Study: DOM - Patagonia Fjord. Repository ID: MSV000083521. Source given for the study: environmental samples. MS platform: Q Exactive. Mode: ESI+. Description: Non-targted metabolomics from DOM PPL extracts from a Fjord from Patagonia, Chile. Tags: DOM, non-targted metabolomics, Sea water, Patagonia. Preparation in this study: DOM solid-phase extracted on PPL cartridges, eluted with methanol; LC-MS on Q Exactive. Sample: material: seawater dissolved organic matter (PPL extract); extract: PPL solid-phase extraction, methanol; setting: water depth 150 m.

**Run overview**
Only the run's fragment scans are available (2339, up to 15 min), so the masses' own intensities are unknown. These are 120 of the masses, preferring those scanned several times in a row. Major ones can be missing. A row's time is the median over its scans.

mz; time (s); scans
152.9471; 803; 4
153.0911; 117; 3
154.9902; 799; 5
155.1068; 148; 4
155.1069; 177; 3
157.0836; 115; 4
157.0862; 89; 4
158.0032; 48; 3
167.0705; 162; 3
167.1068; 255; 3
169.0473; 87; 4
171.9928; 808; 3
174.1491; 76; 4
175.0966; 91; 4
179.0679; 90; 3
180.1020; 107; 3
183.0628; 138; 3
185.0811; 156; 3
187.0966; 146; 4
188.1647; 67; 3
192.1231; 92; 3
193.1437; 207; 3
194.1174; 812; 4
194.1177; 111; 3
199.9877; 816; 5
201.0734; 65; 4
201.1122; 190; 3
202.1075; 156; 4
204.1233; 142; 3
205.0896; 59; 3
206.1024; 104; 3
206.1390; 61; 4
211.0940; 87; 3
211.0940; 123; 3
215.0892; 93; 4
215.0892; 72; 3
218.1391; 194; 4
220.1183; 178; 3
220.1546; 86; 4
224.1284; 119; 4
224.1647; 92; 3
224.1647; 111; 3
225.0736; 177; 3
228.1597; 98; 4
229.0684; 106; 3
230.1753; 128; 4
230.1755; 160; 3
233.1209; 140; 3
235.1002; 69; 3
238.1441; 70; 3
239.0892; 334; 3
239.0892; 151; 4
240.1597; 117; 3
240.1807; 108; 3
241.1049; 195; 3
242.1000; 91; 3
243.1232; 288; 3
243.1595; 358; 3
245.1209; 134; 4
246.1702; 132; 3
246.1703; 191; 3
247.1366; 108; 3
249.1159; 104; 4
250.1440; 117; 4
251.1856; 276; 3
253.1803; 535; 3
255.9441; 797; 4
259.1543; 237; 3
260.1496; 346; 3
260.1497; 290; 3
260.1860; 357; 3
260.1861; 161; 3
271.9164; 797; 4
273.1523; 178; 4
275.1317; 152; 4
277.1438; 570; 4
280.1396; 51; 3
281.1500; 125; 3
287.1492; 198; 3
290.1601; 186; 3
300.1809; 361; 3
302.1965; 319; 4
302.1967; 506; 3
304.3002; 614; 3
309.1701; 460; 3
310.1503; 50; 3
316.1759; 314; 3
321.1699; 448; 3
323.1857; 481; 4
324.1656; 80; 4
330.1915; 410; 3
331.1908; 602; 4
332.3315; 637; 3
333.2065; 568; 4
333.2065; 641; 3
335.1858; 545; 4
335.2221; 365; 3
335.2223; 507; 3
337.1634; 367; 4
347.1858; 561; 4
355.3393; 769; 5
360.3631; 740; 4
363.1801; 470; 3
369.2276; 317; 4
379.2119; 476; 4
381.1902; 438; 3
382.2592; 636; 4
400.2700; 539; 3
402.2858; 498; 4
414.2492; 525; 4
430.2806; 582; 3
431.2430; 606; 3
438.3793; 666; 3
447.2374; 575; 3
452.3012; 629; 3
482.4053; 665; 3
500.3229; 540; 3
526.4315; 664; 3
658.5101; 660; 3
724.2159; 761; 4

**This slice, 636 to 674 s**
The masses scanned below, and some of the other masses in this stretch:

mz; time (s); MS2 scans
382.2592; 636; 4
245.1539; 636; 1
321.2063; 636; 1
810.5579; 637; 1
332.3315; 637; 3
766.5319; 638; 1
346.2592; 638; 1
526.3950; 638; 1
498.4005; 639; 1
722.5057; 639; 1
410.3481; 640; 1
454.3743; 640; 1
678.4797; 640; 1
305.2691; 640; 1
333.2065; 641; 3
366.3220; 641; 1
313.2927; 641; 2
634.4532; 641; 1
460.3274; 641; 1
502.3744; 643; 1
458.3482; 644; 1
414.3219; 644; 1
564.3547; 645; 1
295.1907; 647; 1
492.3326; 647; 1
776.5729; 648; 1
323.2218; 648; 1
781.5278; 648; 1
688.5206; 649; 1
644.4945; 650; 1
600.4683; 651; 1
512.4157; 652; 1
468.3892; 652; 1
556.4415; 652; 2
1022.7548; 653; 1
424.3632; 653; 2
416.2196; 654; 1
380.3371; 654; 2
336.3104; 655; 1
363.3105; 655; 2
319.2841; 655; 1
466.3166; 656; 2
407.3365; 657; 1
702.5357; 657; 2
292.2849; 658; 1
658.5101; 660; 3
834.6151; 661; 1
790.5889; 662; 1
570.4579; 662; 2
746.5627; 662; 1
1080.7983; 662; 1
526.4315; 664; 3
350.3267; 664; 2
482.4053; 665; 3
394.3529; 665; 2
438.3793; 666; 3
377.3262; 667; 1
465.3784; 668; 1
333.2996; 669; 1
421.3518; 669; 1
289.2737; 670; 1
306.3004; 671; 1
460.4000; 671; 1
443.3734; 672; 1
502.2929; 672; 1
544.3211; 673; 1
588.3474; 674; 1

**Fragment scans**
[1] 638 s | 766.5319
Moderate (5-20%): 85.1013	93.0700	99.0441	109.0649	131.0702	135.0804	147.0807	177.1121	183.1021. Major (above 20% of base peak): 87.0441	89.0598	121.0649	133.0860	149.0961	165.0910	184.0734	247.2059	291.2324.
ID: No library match. No formula scored well. Fragments with one fitting formula: 131.0702 C6H11O3+, 109.0649 C7H9O+, 99.0441 C5H7O2+, 93.0700 C7H9+, 89.0598 C4H9O2+, 87.0441 C4H7O2+, 85.1013 C6H13+. Possible markers: 89.0598 (polyethylene glycol unit).

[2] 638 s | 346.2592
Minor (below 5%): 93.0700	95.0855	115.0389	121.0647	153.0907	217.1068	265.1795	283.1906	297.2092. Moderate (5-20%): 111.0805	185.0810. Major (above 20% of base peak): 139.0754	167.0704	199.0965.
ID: Likely formula C18H32O5 ([M+NH4]+, ion C18H36NO5+). Estimated probability 0.88. Class: Fatty Acyls.
Assigned peaks: 93.0700 = C7H9+; 111.0805 = C7H11O+; 139.0754 = C8H11O2+; 153.0907 = C9H13O2+; 167.0704 = C9H11O3+; 185.0810 = C9H13O4+

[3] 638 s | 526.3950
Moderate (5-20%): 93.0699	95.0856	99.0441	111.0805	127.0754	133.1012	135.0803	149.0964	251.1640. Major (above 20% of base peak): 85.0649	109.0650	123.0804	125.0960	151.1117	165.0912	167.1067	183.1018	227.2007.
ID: Likely formula C26H52O9 ([M+NH4]+, ion C26H56NO9+). Estimated probability 0.92. Class: Carboxylic acids and derivatives. A better scan would help confirm this.
Candidates for C26H52O9 [M+NH4]+, with the chance of each: CCCCCCCCCCCCOC(=O)COCCOCCOCCOCCOCCOCCO (in silico): 0.11; something else: 0.89
Assigned peaks: 85.0649 = C5H9O+; 93.0699 = C7H9+; 95.0856 = C7H11+; 99.0441 = C5H7O2+; 109.0650 = C7H9O+; 111.0805 = C7H11O+; 125.0960 = C8H13O+; 127.0754 = C7H11O2+; 151.1117 = C10H15O+; 167.1067 = C10H15O2+; 183.1018 = C10H15O3+; 227.2007 = C14H27O2+; 251.1640 = C15H23O3+

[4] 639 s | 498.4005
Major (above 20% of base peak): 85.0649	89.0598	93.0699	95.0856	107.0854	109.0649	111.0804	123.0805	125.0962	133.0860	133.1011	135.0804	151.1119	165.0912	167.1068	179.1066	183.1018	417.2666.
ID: Likely formula C25H52O8 ([M+NH4]+, ion C25H56NO8+). Estimated probability 0.92. Class: Organooxygen compounds. A better scan would help confirm this.
Candidates for C25H52O8 [M+NH4]+, with the chance of each: CCCCCCCCCCCOCCOCCOCCOCCOCCOCCOCCO: 0.34; something else: 0.66
Assigned peaks: 85.0649 = C5H9O+; 89.0598 = C4H9O2+; 93.0699 = C7H9+; 95.0856 = C7H11+; 107.0854 = C8H11+; 109.0649 = C7H9O+; 111.0804 = C7H11O+; 125.0962 = C8H13O+; 151.1119 = C10H15O+; 167.1068 = C10H15O2+; 179.1066 = C11H15O2+; 183.1018 = C10H15O3+

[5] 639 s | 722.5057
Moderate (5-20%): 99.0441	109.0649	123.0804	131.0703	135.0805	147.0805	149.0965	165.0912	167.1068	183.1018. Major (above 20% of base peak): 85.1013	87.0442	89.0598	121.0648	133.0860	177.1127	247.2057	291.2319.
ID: Tentatively CCCCCCCCCc1ccc(OCCOCCOCCOCCOCCOCCOCCOCCOCCOCCOCCO)cc1 or a related isomer (C37H68O12, [M+NH4]+). Estimated probability 0.52. Class: Phenol ethers.
Candidates for C37H68O12 [M+NH4]+, with the chance of each: CCCCCCCCCc1ccc(OCCOCCOCCOCCOCCOCCOCCOCCOCCOCCOCCO)cc1: 0.34; CCCCCCC(C)(C)c1ccc(OCCOCCOCCOCCOCCOCCOCCOCCOCCOCCOCCO)cc1: 0.09; CCC(C)CCC(CC)c1ccc(OCCOCCOCCOCCOCCOCCOCCOCCOCCOCCOCCO)cc1: 0.04; something else: 0.53
Assigned peaks: 85.1013 = C6H13+; 87.0442 = C4H7O2+; 89.0598 = C4H9O2+; 99.0441 = C5H7O2+; 109.0649 = C7H9O+; 131.0703 = C6H11O3+; 147.0805 = C10H11O+; 167.1068 = C10H15O2+; 177.1127 = C8H17O4+; 183.1018 = C10H15O3+; 247.2057 = C17H27O+; 291.2319 = C19H31O2+

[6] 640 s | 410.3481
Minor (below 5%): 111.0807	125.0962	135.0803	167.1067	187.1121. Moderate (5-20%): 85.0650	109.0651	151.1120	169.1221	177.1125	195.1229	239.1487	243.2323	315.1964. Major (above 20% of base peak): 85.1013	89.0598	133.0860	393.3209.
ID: Tentatively 2-[2-[2-[2-(2-undecoxyethoxy)ethoxy]ethoxy]ethoxy]ethanol, CCCCCCCCCCCOCCOCCOCCOCCOCCO or a related isomer (C21H44O6, [M+NH4]+). Estimated probability 0.60. Class: Organooxygen compounds. A better scan would help confirm this.
Assigned peaks: 85.0650 = C5H9O+; 85.1013 = C6H13+; 109.0651 = C7H9O+; 111.0807 = C7H11O+; 125.0962 = C8H13O+; 151.1120 = C10H15O+; 167.1067 = C10H15O2+; 169.1221 = C10H17O2+; 195.1229 = C8H19O5+; 239.1487 = C10H23O6+; 393.3209 = C21H45O6+

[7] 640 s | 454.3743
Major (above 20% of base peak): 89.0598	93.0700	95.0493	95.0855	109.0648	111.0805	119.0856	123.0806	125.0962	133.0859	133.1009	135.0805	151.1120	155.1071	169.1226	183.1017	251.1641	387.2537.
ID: Tentatively CCCCCCCCCCCOCCOCCOCCOCCOCCOCCO or a related isomer (C23H48O7, [M+NH4]+). Estimated probability 0.61. Class: Organooxygen compounds. A better scan would help confirm this.
Assigned peaks: 89.0598 = C4H9O2+; 93.0700 = C7H9+; 95.0493 = C6H7O+; 95.0855 = C7H11+; 109.0648 = C7H9O+; 111.0805 = C7H11O+; 119.0856 = C9H11+; 125.0962 = C8H13O+; 151.1120 = C10H15O+; 155.1071 = C9H15O2+; 169.1226 = C10H17O2+; 183.1017 = C10H15O3+

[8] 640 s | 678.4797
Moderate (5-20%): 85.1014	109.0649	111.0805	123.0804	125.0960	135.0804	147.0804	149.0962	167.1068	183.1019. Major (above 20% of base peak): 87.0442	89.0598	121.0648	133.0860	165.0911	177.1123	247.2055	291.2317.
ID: Tentatively CCCCCCCCCc1ccc(OCCOCCOCCOCCOCCOCCOCCOCCOCCOCCO)cc1 or a related isomer (C35H64O11, [M+NH4]+). Estimated probability 0.52.
Candidates for C35H64O11 [M+NH4]+, with the chance of each: CCCCCCCCCc1ccc(OCCOCCOCCOCCOCCOCCOCCOCCOCCOCCO)cc1: 0.17; CCCCCCC(C)(C)c1ccc(OCCOCCOCCOCCOCCOCCOCCOCCOCCOCCO)cc1: 0.14; CC(C)CC(C)CC(C)c1ccc(OCCOCCOCCOCCOCCOCCOCCOCCOCCOCCO)cc1: 0.06; something else: 0.63
Assigned peaks: 85.1014 = C6H13+; 87.0442 = C4H7O2+; 89.0598 = C4H9O2+; 109.0649 = C7H9O+; 111.0805 = C7H11O+; 125.0960 = C8H13O+; 147.0804 = C10H11O+; 167.1068 = C10H15O2+; 177.1123 = C8H17O4+; 183.1019 = C10H15O3+; 247.2055 = C17H27O+; 291.2317 = C19H31O2+

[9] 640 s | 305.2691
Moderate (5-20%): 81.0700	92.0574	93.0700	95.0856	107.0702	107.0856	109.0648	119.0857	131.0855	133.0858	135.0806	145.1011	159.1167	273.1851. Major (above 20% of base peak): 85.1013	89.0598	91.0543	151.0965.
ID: Likely formula C17H36O4 ([M+H]+, ion C17H37O4+). Estimated probability 0.95. Class: Organooxygen compounds.
Candidates for C17H36O4 [M+H]+, with the chance of each: 2-[2-(2-undecoxyethoxy)ethoxy]ethanol, CCCCCCCCCCCOCCOCCOCCO: 0.47; something else: 0.53
Assigned peaks: 81.0700 = C6H9+; 85.1013 = C6H13+; 91.0543 = C7H7+; 93.0700 = C7H9+; 95.0856 = C7H11+; 107.0702 = C4H11O3+; 107.0856 = C8H11+; 109.0648 = C7H9O+; 119.0857 = C9H11+; 151.0965 = C6H15O4+

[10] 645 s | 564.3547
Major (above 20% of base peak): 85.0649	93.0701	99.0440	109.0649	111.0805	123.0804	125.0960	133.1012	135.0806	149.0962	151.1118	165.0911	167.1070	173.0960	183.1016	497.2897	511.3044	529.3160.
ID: Likely formula C31H46O8 ([M+NH4]+, ion C31H50NO8+). Estimated probability 0.98.
Assigned peaks: 85.0649 = C5H9O+; 93.0701 = C7H9+; 99.0440 = C5H7O2+; 109.0649 = C7H9O+; 111.0805 = C7H11O+; 125.0960 = C8H13O+; 151.1118 = C10H15O+; 167.1070 = C10H15O2+; 173.0960 = C12H13O+; 183.1016 = C10H15O3+; 497.2897 = C30H41O6+; 511.3044 = C31H43O6+; 529.3160 = C31H45O7+

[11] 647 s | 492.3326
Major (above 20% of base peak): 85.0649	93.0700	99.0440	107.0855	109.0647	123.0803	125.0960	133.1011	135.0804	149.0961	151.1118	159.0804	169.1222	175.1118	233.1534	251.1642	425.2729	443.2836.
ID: Likely formula C28H42O6 ([M+NH4]+, ion C28H46NO6+). Estimated probability 0.94.
Assigned peaks: 85.0649 = C5H9O+; 93.0700 = C7H9+; 99.0440 = C5H7O2+; 107.0855 = C8H11+; 109.0647 = C7H9O+; 125.0960 = C8H13O+; 151.1118 = C10H15O+; 159.0804 = C11H11O+; 169.1222 = C10H17O2+; 175.1118 = C12H15O+; 233.1534 = C15H21O2+; 251.1642 = C15H23O3+

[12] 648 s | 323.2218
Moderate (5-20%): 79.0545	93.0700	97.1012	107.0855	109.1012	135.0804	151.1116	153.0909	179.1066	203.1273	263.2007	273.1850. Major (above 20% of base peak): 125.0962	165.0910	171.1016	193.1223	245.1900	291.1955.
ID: Composition C19H31O4+; not identified further. Estimated probability 1.00.
Assigned peaks: 79.0545 = C6H7+; 93.0700 = C7H9+; 97.1012 = C7H13+; 107.0855 = C8H11+; 109.1012 = C8H13+; 125.0962 = C8H13O+; 151.1116 = C10H15O+; 153.0909 = C9H13O2+; 171.1016 = C9H15O3+; 179.1066 = C11H15O2+; 193.1223 = C12H17O2+; 203.1273 = C10H19O4+; 245.1900 = C17H25O+; 263.2007 = C17H27O2+; 273.1850 = C18H25O2+; 291.1955 = C18H27O3+

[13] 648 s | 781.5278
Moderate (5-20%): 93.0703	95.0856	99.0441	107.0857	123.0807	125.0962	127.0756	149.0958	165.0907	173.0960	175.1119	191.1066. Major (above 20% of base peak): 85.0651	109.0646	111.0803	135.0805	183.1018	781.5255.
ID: Likely formula C38H78O14 ([M+Na]+, ion C38H78NaO14+). Estimated probability 0.79. Class: Organooxygen compounds. Another ion of the same compound would help confirm this.
Assigned peaks: 85.0651 = C5H9O+; 93.0703 = C7H9+; 95.0856 = C7H11+; 99.0441 = C5H7O2+; 107.0857 = C8H11+; 109.0646 = C7H9O+; 111.0803 = C7H11O+; 125.0962 = C8H13O+; 127.0756 = C7H11O2+; 173.0960 = C12H13O+; 175.1119 = C12H15O+; 183.1018 = C10H15O3+; 191.1066 = C12H15O2+; 781.5255 = C38H78NaO14+ (precursor)

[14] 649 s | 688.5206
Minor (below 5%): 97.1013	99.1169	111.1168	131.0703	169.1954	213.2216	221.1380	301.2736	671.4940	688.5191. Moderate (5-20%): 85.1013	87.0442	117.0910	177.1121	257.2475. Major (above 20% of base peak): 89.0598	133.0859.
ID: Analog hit: Polidocanol | CCCCCCCCCCCCOCCOCCOCCOCCOCCOCCOCCOCCOCCO | [M+NH4]+ | delta +88.0524 | +C4H8O2. Likely C34H70O12, observed as [M+NH4]+. Treat the relationship as a lead only.
Assigned peaks: 85.1013 = C6H13+; 87.0442 = C4H7O2+; 89.0598 = C4H9O2+; 97.1013 = C7H13+; 99.1169 = C7H15+; 111.1168 = C8H15+; 117.0910 = C6H13O2+; 131.0703 = C6H11O3+; 169.1954 = C12H25+; 177.1121 = C8H17O4+; 213.2216 = C14H29O+; 221.1380 = C10H21O5+; 257.2475 = C16H33O2+; 301.2736 = C18H37O3+; 671.4940 = C34H71O12+; 688.5191 = C34H74NO12+ (precursor)

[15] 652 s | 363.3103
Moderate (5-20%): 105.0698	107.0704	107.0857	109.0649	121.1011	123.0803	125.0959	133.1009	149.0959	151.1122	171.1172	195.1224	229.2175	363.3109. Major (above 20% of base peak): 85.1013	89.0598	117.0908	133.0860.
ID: Likely formula C20H42O5 ([M+H]+, ion C20H43O5+). Estimated probability 0.95. Class: Organooxygen compounds.
Assigned peaks: 85.1013 = C6H13+; 105.0698 = C8H9+; 107.0704 = C4H11O3+; 107.0857 = C8H11+; 109.0649 = C7H9O+; 117.0908 = C6H13O2+; 125.0959 = C8H13O+; 151.1122 = C10H15O+; 195.1224 = C8H19O5+; 363.3109 = C20H43O5+ (precursor)

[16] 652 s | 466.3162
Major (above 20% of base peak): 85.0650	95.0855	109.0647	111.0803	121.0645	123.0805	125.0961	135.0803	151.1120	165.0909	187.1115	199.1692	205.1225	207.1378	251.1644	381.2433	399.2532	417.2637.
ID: Likely formula C26H40O6 ([M+NH4]+, ion C26H44NO6+). Estimated probability 0.90.
Assigned peaks: 85.0650 = C5H9O+; 95.0855 = C7H11+; 109.0647 = C7H9O+; 111.0803 = C7H11O+; 125.0961 = C8H13O+; 151.1120 = C10H15O+; 187.1115 = C13H15O+; 199.1692 = C12H23O2+; 205.1225 = C13H17O2+; 207.1378 = C13H19O2+; 251.1644 = C15H23O3+; 381.2433 = C25H33O3+; 399.2532 = C25H35O4+; 417.2637 = C25H37O5+

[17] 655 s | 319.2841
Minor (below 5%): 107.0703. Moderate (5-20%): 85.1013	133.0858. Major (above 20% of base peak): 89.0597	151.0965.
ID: C18H38O4, seen as [M+H]+. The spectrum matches Triethylene Glycol Monododecyl Ether, CCCCCCCCCCCCOCCOCCOCCO (MSI level 2). Branching and double-bond position are not determined by this spectrum.
Assigned peaks: 85.1013 = C6H13+; 107.0703 = C4H11O3+; 151.0965 = C6H15O4+

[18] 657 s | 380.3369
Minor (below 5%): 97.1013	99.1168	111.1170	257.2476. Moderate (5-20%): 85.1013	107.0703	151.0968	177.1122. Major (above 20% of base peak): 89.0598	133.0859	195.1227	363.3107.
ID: Appears at about the same time as scan 15, and together they fit one molecule, C20H42O5, as [M+H]+ there and [M+NH4]+ here. [M+NH4]+ of C20H42O5; probably 3,6,9,12-Tetraoxatetracosan-1-ol, CCCCCCCCCCCCOCCOCCOCCOCCO or a near isomer. Estimated probability 0.83. Class: Organooxygen compounds.
Assigned peaks: 85.1013 = C6H13+; 107.0703 = C4H11O3+; 151.0968 = C6H15O4+; 195.1227 = C8H19O5+; 363.3107 = C20H43O5+

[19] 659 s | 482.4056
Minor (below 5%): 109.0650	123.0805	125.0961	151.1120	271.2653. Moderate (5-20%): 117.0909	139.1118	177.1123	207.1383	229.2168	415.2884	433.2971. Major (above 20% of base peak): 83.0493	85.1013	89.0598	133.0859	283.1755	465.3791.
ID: Likely formula C25H52O7 ([M+NH4]+, ion C25H56NO7+). Estimated probability 0.94. Class: Organooxygen compounds.
Assigned peaks: 83.0493 = C5H7O+; 85.1013 = C6H13+; 109.0650 = C7H9O+; 117.0909 = C6H13O2+; 125.0961 = C8H13O+; 139.1118 = C9H15O+; 151.1120 = C10H15O+; 207.1383 = C13H19O2+; 229.2168 = C14H29O2+; 283.1755 = C12H27O7+; 465.3791 = C25H53O7+

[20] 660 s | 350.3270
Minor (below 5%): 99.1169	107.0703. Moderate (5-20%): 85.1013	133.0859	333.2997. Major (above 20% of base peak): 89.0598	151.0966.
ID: Tentatively 2-[2-(2-tridecoxyethoxy)ethoxy]ethanol, CCCCCCCCCCCCCOCCOCCOCCO or a related isomer (C19H40O4, [M+NH4]+). Estimated probability 0.57. Class: Organooxygen compounds.
Assigned peaks: 85.1013 = C6H13+; 107.0703 = C4H11O3+; 151.0966 = C6H15O4+; 333.2997 = C19H41O4+

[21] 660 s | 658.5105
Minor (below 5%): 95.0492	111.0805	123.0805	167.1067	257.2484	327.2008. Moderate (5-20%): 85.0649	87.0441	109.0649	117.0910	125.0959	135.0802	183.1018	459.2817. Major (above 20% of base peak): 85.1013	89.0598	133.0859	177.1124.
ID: Ion formula probably C33H72NO11+. Estimated probability 0.56.
Candidates for C33H68O11 [M+NH4]+, with the chance of each: C13-Alcohol-10-ethoxylate, CCCCCCCCCCCCCOCCOCCOCCOCCOCCOCCOCCOCCOCCOCCO: 0.25; CC(C)CCCCCCCCCCOCCOCCOCCOCCOCCOCCOCCOCCOCCOCCO: 0.03; something else: 0.72
Assigned peaks: 85.0649 = C5H9O+; 85.1013 = C6H13+; 87.0441 = C4H7O2+; 89.0598 = C4H9O2+; 95.0492 = C6H7O+; 109.0649 = C7H9O+; 111.0805 = C7H11O+; 117.0910 = C6H13O2+; 125.0959 = C8H13O+; 167.1067 = C10H15O2+; 177.1124 = C8H17O4+; 183.1018 = C10H15O3+; 257.2484 = C16H33O2+; 327.2008 = C14H31O8+

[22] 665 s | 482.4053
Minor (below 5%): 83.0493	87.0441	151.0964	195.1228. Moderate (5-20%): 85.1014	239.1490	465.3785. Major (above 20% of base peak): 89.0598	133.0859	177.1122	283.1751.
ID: Likely formula C25H52O7 ([M+NH4]+, ion C25H56NO7+). Estimated probability 0.87. Class: Organooxygen compounds.
Candidates for C25H52O7 [M+NH4]+, with the chance of each: CCCCCCCCCCCCCOCCOCCOCCOCCOCCOCCO: 0.27; CCCCCCCCCCCC(C)OCCOCCOCCOCCOCCOCCO (in silico): 0.08; something else: 0.65
Assigned peaks: 85.1014 = C6H13+; 239.1490 = C10H23O6+; 283.1751 = C12H27O7+; 465.3785 = C25H53O7+

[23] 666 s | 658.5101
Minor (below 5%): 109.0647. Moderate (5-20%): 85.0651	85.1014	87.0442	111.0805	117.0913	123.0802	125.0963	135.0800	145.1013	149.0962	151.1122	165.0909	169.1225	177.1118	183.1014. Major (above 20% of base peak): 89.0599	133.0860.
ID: Ion formula probably C33H72NO11+. Estimated probability 0.56.
Candidates for C33H68O11 [M+NH4]+, with the chance of each: C13-Alcohol-10-ethoxylate, CCCCCCCCCCCCCOCCOCCOCCOCCOCCOCCOCCOCCOCCOCCO: 0.25; CC(C)CCCCCCCCCCOCCOCCOCCOCCOCCOCCOCCOCCOCCOCCO: 0.03; something else: 0.72
Assigned peaks: 85.0651 = C5H9O+; 85.1014 = C6H13+; 87.0442 = C4H7O2+; 89.0599 = C4H9O2+; 109.0647 = C7H9O+; 111.0805 = C7H11O+; 117.0913 = C6H13O2+; 125.0963 = C8H13O+; 151.1122 = C10H15O+; 169.1225 = C10H17O2+; 177.1118 = C8H17O4+; 183.1014 = C10H15O3+

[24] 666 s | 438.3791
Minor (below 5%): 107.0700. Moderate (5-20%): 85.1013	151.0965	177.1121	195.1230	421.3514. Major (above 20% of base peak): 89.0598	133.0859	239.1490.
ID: Likely formula C23H48O6 ([M+NH4]+, ion C23H52NO6+). Estimated probability 0.88. Class: Organooxygen compounds.
Candidates for C23H48O6 [M+NH4]+, with the chance of each: 2-[2-[2-[2-(2-tridecoxyethoxy)ethoxy]ethoxy]ethoxy]ethanol, CCCCCCCCCCCCCOCCOCCOCCOCCOCCO: 0.20; CCCCCCCCCCCC(C)OCCOCCOCCOCCOCCO (in silico): 0.11; something else: 0.69
Assigned peaks: 85.1013 = C6H13+; 151.0965 = C6H15O4+; 195.1230 = C8H19O5+; 239.1490 = C10H23O6+; 421.3514 = C23H49O6+

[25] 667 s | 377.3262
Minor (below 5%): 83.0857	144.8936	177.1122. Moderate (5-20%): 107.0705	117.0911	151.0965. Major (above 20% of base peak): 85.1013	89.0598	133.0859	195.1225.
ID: Composition C21H45O5+; not identified further. Estimated probability 1.00. Class: Organooxygen compounds.
Assigned peaks: 83.0857 = C6H11+; 85.1013 = C6H13+; 107.0705 = C4H11O3+; 117.0911 = C6H13O2+; 151.0965 = C6H15O4+; 195.1225 = C8H19O5+

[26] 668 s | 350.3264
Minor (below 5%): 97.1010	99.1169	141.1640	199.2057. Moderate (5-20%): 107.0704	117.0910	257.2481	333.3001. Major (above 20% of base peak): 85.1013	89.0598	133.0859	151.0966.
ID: Likely formula C19H40O4 ([M+NH4]+, ion C19H44NO4+). Estimated probability 0.94. Class: Organooxygen compounds.
Candidates for C19H40O4 [M+NH4]+, with the chance of each: 2-[2-(2-tridecoxyethoxy)ethoxy]ethanol, CCCCCCCCCCCCCOCCOCCOCCO: 0.46; 2-[2-[2-(11-methyldodecoxy)ethoxy]ethoxy]ethanol, CC(C)CCCCCCCCCCOCCOCCOCCO: 0.05; CCCCCCCCCCCCOCCCOCCOCCO (in silico): 0.03; something else: 0.46
Assigned peaks: 85.1013 = C6H13+; 99.1169 = C7H15+; 107.0704 = C4H11O3+; 117.0910 = C6H13O2+; 151.0966 = C6H15O4+; 257.2481 = C16H33O2+; 333.3001 = C19H41O4+

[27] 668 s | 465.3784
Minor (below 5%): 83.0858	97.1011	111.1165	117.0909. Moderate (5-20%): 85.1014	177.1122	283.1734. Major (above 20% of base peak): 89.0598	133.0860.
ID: Appears at about the same time as scan 19, and the two masses fit one molecule, C25H52O7, as [M+NH4]+ there and [M+H]+ here. So this ion is probably C25H53O7+.
Assigned peaks: 85.1014 = C6H13+

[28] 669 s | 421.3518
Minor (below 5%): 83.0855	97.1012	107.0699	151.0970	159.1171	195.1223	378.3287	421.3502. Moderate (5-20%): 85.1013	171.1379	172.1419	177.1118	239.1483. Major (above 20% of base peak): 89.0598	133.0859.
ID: Appears at about the same time as scan 24, and together they fit one molecule, C23H48O6, as [M+NH4]+ there and [M+H]+ here. That would make the ion C23H49O6+.
Assigned peaks: 85.1013 = C6H13+; 171.1379 = C10H19O2+; 239.1483 = C10H23O6+; 421.3502 = C23H49O6+ (precursor)

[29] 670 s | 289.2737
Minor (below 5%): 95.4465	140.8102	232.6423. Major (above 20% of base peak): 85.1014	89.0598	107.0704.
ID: Likely formula C17H36O3 ([M+H]+, ion C17H37O3+). Estimated probability 0.97.
Candidates for C17H36O3 [M+H]+, with the chance of each: 2-(2-tridecoxyethoxy)ethanol, CCCCCCCCCCCCCOCCOCCO: 0.39; 2-[2-(11-methyldodecoxy)ethoxy]ethanol, CC(C)CCCCCCCCCCOCCOCCO: 0.04; something else: 0.57
Assigned peaks: 85.1014 = C6H13+; 107.0704 = C4H11O3+

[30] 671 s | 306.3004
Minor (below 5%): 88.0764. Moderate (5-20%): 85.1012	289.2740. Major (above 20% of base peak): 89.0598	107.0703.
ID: Appears at about the same time as scan 29, and together they fit one molecule, C17H36O3, as [M+H]+ there and [M+NH4]+ here. The ion is then C17H40NO3+.
Candidates for C17H36O3 [M+NH4]+, with the chance of each: 2-(2-tridecoxyethoxy)ethanol, CCCCCCCCCCCCCOCCOCCO: 0.16; 2-[2-(11-methyldodecoxy)ethoxy]ethanol, CC(C)CCCCCCCCCCOCCOCCO: 0.08; CCC(C)CCCCCCCCCOCCOCCO (in silico): 0.03; something else: 0.73
Assigned peaks: 85.1012 = C6H13+; 107.0703 = C4H11O3+; 289.2740 = C17H37O3+

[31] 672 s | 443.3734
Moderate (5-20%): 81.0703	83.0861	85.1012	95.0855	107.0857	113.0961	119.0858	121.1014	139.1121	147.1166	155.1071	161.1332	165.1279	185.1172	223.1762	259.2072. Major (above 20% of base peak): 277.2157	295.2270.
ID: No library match. Candidate ion formulas, none certain: C26H51O5+, score 0.60. Top candidate: [M+H]+ of C26H50O5. Under C26H51O5+: fragments: 185.1172 C10H17O3+, 165.1279 C11H17O+, 161.1332 C12H17+, 155.1071 C9H15O2+, 147.1166 C11H15+, 139.1121 C9H15O+, 119.0858 C9H11+, 113.0961 C7H13O+, 107.0857 C8H11+, 95.0855 C7H11+, 85.1012 C6H13+, 83.0861 C6H11+, 81.0703 C6H9+.

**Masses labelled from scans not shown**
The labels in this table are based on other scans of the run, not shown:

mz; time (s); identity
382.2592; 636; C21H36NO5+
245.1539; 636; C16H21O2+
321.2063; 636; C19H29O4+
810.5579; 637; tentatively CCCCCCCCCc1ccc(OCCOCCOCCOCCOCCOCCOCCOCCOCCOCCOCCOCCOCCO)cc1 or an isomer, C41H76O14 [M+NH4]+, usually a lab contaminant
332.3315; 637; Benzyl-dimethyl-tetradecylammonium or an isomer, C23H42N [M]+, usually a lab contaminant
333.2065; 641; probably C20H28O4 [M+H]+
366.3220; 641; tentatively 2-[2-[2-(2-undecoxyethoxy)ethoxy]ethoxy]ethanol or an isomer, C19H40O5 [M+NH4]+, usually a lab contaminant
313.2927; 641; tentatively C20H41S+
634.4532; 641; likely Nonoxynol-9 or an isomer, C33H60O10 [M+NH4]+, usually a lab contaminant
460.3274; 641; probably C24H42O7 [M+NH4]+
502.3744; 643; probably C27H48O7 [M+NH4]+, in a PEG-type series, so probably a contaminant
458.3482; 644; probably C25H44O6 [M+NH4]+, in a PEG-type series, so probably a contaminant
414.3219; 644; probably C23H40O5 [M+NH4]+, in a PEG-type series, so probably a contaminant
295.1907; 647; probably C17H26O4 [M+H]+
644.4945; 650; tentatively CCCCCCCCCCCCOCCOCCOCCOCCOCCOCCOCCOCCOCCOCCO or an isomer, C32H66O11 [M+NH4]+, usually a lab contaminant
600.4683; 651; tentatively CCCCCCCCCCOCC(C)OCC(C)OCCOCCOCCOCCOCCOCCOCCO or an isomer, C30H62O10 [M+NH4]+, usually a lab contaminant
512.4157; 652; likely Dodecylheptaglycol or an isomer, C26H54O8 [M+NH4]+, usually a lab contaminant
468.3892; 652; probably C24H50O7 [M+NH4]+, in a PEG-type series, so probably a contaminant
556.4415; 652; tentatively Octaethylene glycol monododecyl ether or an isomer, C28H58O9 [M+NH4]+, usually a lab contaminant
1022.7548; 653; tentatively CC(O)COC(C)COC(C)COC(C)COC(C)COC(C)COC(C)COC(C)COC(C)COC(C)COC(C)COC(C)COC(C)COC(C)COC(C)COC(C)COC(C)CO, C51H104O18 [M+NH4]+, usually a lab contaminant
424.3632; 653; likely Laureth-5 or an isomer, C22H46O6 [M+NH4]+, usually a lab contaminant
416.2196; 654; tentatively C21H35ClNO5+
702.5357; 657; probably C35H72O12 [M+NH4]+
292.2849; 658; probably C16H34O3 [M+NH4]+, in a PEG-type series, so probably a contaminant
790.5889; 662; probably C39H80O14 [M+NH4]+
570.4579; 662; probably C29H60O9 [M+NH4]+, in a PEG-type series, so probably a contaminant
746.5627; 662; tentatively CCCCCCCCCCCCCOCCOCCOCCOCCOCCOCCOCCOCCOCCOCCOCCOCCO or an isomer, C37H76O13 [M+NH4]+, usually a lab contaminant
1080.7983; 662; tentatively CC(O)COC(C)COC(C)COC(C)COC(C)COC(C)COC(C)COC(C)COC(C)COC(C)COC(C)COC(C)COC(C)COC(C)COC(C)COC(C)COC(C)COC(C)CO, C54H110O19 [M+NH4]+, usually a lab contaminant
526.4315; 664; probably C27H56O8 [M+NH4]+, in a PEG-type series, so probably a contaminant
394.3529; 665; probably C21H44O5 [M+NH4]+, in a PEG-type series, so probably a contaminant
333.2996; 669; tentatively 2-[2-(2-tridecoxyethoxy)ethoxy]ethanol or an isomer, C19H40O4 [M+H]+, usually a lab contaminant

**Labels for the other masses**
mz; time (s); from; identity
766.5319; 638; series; probably a PEG-type polymer or detergent, one of a series with steps of C2H4O
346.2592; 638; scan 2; probably C18H32O5 [M+NH4]+
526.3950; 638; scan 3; probably C26H52O9 [M+NH4]+
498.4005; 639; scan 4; probably C25H52O8 [M+NH4]+
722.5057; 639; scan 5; tentatively CCCCCCCCCc1ccc(OCCOCCOCCOCCOCCOCCOCCOCCOCCOCCOCCO)cc1 or an isomer, C37H68O12 [M+NH4]+, usually a lab contaminant
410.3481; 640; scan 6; tentatively 2-[2-[2-[2-(2-undecoxyethoxy)ethoxy]ethoxy]ethoxy]ethanol or an isomer, C21H44O6 [M+NH4]+, usually a lab contaminant
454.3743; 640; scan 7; tentatively CCCCCCCCCCCOCCOCCOCCOCCOCCOCCO or an isomer, C23H48O7 [M+NH4]+, usually a lab contaminant
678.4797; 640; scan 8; tentatively CCCCCCCCCc1ccc(OCCOCCOCCOCCOCCOCCOCCOCCOCCOCCO)cc1 or an isomer, C35H64O11 [M+NH4]+, usually a lab contaminant
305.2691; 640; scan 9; probably C17H36O4 [M+H]+
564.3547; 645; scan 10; probably C31H46O8 [M+NH4]+
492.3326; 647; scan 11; probably C28H42O6 [M+NH4]+
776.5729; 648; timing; probably [M+NH4]+ of the molecule that gives 781.5278 (C38H78O14)
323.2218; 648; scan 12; C19H31O4+
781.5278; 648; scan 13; probably C38H78O14 [M+Na]+
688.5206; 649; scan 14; probably C34H70O12 [M+NH4]+, in a PEG-type series, so probably a contaminant
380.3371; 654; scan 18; likely 3,6,9,12-Tetraoxatetracosan-1-ol or an isomer, C20H42O5 [M+NH4]+, usually a lab contaminant
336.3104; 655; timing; probably [M+NH4]+ of the molecule that gives 319.2841 (putatively Triethylene Glycol Monododecyl Ether or an isomer), usually a lab contaminant
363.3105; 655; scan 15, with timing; probably [M+H]+ of the molecule that gives 380.3371 (likely 3,6,9,12-Tetraoxatetracosan-1-ol or an isomer), usually a lab contaminant
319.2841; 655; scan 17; putatively Triethylene Glycol Monododecyl Ether or an isomer, C18H38O4 [M+H]+, usually a lab contaminant
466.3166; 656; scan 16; probably C26H40O6 [M+NH4]+
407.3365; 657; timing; probably [M+H]+ of the molecule that gives 424.3632 (likely Laureth-5 or an isomer), usually a lab contaminant
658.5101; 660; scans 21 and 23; tentatively C33H72NO11+
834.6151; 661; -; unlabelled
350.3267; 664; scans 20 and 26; tentatively 2-[2-(2-tridecoxyethoxy)ethoxy]ethanol or an isomer, C19H40O4 [M+NH4]+, usually a lab contaminant
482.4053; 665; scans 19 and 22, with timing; probably [M+NH4]+ of the molecule that gives 465.3784 (C25H52O7), in a PEG-type series, so probably a contaminant
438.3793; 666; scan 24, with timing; probably [M+NH4]+ of the molecule that gives 421.3518 (C23H48O6), in a PEG-type series, so probably a contaminant
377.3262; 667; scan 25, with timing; probably [M+H]+ of the molecule that gives 394.3529 (C21H44O5), in a PEG-type series, so probably a contaminant
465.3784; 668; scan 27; probably C25H52O7 [M+H]+, in a PEG-type series, so probably a contaminant
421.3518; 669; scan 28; probably C23H48O6 [M+H]+, in a PEG-type series, so probably a contaminant
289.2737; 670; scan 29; probably C17H36O3 [M+H]+, in a PEG-type series, so probably a contaminant
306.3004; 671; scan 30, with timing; probably [M+NH4]+ of the molecule that gives 289.2737 (C17H36O3), in a PEG-type series, so probably a contaminant
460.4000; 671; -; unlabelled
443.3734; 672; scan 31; unlabelled
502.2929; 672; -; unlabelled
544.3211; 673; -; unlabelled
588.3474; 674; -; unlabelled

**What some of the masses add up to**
- At 648 s, 2 masses probably come from one molecule, C38H78O14: 781.5278 [M+Na]+ and 776.5729 [M+NH4]+.
- At 653 s, 2 masses probably come from one molecule, likely Laureth-5 or an isomer (C22H46O6), usually a lab contaminant: 424.3632 [M+NH4]+ and 407.3365 [M+H]+.
- At 654 s, 2 masses probably come from one molecule, likely 3,6,9,12-Tetraoxatetracosan-1-ol or an isomer (C20H42O5), usually a lab contaminant: 380.3371 [M+NH4]+ and 363.3105 [M+H]+.
- At 655 s, 2 masses probably come from one molecule, putatively Triethylene Glycol Monododecyl Ether or an isomer (C18H38O4), usually a lab contaminant: 319.2841 [M+H]+ and 336.3104 [M+NH4]+.
- At 665 s, 2 masses probably come from one molecule, C21H44O5, in a PEG-type series, so probably a contaminant: 394.3529 [M+NH4]+ and 377.3262 [M+H]+.
- At 668 s, 2 masses probably come from one molecule, C25H52O7, in a PEG-type series, so probably a contaminant: 465.3784 [M+H]+ and 482.4053 [M+NH4]+.
- At 669 s, 2 masses probably come from one molecule, C23H48O6, in a PEG-type series, so probably a contaminant: 421.3518 [M+H]+ and 438.3793 [M+NH4]+.
- At 670 s, 2 masses probably come from one molecule, C17H36O3, in a PEG-type series, so probably a contaminant: 289.2737 [M+H]+ and 306.3004 [M+NH4]+.